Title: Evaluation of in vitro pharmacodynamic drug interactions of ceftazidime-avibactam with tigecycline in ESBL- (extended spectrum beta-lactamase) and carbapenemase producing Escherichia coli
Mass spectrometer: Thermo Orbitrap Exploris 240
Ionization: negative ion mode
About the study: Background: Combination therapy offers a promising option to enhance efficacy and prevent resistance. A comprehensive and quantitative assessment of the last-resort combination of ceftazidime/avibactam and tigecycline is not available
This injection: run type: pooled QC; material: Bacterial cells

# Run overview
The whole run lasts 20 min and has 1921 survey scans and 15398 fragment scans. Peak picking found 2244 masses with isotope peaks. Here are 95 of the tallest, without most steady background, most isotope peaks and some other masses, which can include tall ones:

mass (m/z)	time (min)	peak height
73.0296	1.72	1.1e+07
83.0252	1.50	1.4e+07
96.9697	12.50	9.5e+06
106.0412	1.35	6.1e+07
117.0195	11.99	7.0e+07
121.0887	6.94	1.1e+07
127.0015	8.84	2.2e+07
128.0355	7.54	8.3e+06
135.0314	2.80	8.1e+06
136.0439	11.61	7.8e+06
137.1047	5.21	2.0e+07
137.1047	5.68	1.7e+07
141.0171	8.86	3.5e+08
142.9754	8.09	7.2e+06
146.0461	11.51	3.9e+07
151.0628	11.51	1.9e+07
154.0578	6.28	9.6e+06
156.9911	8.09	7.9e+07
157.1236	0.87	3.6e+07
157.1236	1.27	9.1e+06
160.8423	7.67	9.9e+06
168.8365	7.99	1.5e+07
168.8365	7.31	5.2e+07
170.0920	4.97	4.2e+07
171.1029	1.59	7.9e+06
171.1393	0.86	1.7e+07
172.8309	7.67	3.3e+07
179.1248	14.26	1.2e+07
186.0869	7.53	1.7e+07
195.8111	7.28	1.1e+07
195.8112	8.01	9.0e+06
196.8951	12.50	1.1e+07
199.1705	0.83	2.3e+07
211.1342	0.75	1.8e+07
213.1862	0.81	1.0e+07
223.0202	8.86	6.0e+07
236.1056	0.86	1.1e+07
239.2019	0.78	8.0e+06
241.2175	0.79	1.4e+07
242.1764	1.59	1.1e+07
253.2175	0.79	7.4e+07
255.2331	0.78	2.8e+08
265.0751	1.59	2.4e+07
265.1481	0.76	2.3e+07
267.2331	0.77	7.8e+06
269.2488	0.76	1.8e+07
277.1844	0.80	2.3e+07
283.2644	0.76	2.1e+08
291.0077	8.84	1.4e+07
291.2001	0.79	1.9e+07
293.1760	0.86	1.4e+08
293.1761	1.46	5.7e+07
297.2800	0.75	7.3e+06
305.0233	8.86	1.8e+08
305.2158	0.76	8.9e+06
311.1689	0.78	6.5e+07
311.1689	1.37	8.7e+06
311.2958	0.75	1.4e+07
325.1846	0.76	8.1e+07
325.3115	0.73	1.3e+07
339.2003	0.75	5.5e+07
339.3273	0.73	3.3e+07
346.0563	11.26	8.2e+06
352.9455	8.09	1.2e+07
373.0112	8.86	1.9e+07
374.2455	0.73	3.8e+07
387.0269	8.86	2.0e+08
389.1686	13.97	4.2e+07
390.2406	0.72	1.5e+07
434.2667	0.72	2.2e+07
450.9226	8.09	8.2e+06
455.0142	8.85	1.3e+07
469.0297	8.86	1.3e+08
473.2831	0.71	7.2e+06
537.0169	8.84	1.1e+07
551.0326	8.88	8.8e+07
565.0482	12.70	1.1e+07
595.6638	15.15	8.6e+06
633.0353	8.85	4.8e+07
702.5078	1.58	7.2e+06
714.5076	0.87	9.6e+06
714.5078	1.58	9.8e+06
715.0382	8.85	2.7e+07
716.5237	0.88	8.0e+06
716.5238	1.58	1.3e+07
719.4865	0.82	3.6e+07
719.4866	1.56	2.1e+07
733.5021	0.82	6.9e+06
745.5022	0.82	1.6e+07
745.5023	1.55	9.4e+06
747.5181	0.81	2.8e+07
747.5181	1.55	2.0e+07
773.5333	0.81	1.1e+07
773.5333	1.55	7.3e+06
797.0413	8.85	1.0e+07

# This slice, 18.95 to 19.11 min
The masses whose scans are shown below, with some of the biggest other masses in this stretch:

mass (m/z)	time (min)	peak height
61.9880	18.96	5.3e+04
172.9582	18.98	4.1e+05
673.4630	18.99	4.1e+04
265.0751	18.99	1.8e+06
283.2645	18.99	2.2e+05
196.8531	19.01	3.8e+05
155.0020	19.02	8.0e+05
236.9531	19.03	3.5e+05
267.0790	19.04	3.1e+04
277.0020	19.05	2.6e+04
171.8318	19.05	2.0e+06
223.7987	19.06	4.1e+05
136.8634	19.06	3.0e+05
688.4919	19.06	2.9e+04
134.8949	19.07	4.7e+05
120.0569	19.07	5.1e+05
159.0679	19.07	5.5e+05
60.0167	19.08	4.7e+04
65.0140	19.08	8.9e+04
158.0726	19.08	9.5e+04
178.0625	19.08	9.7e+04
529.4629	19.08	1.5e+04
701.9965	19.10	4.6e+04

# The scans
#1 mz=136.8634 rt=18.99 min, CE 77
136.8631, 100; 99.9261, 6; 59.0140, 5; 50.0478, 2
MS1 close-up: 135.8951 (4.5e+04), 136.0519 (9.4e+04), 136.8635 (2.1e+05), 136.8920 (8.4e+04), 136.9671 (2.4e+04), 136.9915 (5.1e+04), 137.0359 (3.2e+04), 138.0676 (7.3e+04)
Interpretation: Reads as inorganic or metal-containing ion. A better scan would help confirm this. Confidence 0.78. The spectrum may be mixed.

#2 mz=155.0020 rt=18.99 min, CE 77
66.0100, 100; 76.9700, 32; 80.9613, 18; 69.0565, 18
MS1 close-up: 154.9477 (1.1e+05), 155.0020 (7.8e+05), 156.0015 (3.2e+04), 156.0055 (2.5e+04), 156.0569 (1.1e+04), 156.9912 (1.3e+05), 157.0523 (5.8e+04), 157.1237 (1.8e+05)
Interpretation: Ion formula probably C3H7O5S-.

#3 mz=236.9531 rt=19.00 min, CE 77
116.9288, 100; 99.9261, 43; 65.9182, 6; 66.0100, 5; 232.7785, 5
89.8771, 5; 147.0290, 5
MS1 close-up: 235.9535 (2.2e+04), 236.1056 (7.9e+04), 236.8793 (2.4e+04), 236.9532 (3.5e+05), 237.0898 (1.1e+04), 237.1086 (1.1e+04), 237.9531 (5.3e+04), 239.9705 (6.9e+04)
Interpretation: Reads as inorganic or metal-containing ion. A better scan would help confirm this. Confidence 0.78.

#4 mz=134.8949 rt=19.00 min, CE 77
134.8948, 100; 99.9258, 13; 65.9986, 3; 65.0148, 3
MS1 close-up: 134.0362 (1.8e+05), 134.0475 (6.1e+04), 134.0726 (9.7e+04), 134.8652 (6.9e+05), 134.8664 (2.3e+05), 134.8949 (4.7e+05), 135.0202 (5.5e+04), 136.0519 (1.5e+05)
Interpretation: Reads as inorganic or metal-containing ion. A better scan would help confirm this. Confidence 0.78. The spectrum may be mixed.

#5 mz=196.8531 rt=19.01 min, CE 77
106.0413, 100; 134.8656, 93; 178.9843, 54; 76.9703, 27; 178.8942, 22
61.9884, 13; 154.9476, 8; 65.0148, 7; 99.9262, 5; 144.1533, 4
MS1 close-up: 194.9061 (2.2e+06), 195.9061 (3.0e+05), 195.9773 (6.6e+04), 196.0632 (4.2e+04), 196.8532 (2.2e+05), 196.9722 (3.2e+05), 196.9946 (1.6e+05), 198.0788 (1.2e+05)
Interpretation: Reads as inorganic or metal-containing ion. Confidence 0.80. The spectrum may be mixed.

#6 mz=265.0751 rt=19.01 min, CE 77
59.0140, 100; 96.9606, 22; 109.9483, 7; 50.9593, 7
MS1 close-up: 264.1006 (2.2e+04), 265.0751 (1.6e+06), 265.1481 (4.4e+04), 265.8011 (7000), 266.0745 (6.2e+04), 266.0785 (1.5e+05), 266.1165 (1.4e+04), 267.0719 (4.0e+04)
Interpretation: The ion is C10H17O6S-. A better scan would help confirm this. Confidence 0.93.
Peak assignments:
96.9606 HO4S-
59.0140 C2H3O2-

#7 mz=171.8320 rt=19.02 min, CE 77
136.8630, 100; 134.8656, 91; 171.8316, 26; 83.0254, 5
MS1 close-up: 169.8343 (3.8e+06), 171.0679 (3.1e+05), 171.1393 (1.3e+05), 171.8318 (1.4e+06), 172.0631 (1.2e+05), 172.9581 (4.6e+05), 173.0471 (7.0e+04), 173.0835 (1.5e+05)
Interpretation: Reads as inorganic or metal-containing ion. A better scan would help confirm this. Confidence 0.78.

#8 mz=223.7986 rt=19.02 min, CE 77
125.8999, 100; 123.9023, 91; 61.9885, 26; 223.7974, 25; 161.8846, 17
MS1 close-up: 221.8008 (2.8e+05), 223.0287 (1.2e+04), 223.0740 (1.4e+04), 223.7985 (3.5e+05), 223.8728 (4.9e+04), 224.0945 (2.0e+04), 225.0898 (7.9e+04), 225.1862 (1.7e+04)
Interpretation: Reads as inorganic or metal-containing ion. Confidence 0.80.

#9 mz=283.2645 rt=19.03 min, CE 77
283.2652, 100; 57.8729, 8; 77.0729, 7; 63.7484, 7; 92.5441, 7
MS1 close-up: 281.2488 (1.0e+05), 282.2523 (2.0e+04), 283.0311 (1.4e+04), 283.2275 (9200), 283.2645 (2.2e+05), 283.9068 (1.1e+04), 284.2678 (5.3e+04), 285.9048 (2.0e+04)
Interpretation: The ion is C18H35O2-. A better scan would help confirm this.

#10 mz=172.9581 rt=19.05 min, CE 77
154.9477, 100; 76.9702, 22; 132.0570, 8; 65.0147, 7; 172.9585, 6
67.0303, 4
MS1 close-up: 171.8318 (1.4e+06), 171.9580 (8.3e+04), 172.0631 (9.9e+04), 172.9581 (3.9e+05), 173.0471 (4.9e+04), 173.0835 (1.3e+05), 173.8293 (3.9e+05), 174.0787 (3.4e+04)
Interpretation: Ion formula probably C2H5O5S2-. A better scan would help confirm this. Confidence 0.84.
Peak assignments:
172.9585 C2H5O5S2- (precursor)
154.9477 C2H3O4S2-
76.9702 CHO2S-

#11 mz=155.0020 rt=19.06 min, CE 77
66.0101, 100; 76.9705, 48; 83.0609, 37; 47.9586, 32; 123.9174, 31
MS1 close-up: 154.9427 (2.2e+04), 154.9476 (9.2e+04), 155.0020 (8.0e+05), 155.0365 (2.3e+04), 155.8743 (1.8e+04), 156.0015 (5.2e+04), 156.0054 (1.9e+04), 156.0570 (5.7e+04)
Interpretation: Ion formula probably C3H7O5S-. A better scan would help confirm this.

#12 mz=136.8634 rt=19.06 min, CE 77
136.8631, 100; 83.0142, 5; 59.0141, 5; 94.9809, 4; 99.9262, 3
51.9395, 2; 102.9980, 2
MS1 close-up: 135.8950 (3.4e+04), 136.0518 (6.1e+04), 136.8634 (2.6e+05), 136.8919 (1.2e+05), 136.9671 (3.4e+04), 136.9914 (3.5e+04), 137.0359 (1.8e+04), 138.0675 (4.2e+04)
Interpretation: Reads as inorganic or metal-containing ion. A better scan would help confirm this. Confidence 0.78.

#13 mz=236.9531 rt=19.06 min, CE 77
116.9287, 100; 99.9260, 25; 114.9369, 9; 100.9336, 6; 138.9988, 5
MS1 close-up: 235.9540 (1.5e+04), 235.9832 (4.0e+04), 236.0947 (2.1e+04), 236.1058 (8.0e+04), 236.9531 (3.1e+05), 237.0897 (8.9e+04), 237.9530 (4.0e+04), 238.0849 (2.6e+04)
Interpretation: Reads as inorganic or metal-containing ion. A better scan would help confirm this. Confidence 0.78.

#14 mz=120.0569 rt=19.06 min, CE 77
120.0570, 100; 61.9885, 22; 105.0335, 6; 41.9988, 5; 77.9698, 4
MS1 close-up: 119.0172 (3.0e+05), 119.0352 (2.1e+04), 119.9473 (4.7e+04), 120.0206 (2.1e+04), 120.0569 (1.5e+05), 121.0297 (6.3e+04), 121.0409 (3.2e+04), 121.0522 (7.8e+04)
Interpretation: Ion formula probably C6H6N3-. A better scan would help confirm this.

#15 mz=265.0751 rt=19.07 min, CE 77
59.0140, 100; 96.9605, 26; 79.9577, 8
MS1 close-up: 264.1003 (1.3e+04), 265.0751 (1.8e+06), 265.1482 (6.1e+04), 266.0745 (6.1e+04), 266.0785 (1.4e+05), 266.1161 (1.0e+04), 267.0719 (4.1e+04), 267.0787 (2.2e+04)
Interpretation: The ion is C10H17O6S-. A better scan would help confirm this. Confidence 0.91.
Peak assignments:
96.9605 HO4S-
59.0140 C2H3O2-

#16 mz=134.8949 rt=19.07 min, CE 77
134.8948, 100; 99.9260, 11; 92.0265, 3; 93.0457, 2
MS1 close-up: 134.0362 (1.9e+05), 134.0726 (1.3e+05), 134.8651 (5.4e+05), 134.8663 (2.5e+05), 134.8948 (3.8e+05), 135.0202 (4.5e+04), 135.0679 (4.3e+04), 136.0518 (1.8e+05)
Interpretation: Reads as inorganic or metal-containing ion. A better scan would help confirm this. Confidence 0.78. The spectrum may be mixed.

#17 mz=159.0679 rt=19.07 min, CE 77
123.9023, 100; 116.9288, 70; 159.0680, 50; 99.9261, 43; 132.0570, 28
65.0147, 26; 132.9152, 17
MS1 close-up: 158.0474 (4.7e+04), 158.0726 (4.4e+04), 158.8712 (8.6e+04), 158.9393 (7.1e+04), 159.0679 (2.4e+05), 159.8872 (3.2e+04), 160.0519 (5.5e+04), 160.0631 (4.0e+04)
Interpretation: Ion formula probably C8H7N4-. A better scan would help confirm this. Some main peaks are unassigned, so the spectrum may be mixed.

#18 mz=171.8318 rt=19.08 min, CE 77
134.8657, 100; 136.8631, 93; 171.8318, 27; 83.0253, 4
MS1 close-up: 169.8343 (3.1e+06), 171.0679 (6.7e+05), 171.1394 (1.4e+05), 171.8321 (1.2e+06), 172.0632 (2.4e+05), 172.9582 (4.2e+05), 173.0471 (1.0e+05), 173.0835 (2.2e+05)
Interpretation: Reads as inorganic or metal-containing ion. A better scan would help confirm this. Confidence 0.78.

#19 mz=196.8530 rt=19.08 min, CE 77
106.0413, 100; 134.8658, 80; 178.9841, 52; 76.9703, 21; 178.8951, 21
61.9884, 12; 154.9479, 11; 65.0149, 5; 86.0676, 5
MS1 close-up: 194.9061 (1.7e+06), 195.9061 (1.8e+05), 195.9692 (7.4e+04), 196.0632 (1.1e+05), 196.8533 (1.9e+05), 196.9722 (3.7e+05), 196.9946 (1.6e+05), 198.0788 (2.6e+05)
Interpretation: Reads as inorganic or metal-containing ion. Confidence 0.80. The spectrum may be mixed.

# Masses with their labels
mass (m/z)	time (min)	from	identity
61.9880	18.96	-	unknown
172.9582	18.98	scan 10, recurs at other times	tentatively C2H5O5S2- (perhaps background, or a peak's tail)
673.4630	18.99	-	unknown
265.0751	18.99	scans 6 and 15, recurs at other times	probably C10H17O6S- (perhaps background, or a peak's tail)
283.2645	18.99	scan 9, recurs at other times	probably C18H35O2- (perhaps background, or a peak's tail)
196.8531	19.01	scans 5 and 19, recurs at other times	probably an inorganic or metal-containing ion (perhaps background, or a peak's tail)
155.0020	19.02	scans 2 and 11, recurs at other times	tentatively C3H7O5S- (perhaps background, or a peak's tail)
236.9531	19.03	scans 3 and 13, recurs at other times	probably an inorganic or metal-containing ion (perhaps background, or a peak's tail)
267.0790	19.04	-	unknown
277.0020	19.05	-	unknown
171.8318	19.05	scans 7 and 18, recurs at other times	probably an inorganic or metal-containing ion (perhaps background, or a peak's tail)
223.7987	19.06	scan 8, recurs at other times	probably an inorganic or metal-containing ion (perhaps background, or a peak's tail)
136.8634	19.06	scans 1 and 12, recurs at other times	probably an inorganic or metal-containing ion (perhaps background, or a peak's tail)
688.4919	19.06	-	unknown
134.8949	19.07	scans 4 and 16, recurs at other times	probably an inorganic or metal-containing ion (perhaps background, or a peak's tail)
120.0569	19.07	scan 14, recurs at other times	tentatively C6H6N3- (perhaps background, or a peak's tail)
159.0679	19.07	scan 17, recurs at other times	tentatively C8H7N4- (the spectrum may be mixed) (perhaps background, or a peak's tail)
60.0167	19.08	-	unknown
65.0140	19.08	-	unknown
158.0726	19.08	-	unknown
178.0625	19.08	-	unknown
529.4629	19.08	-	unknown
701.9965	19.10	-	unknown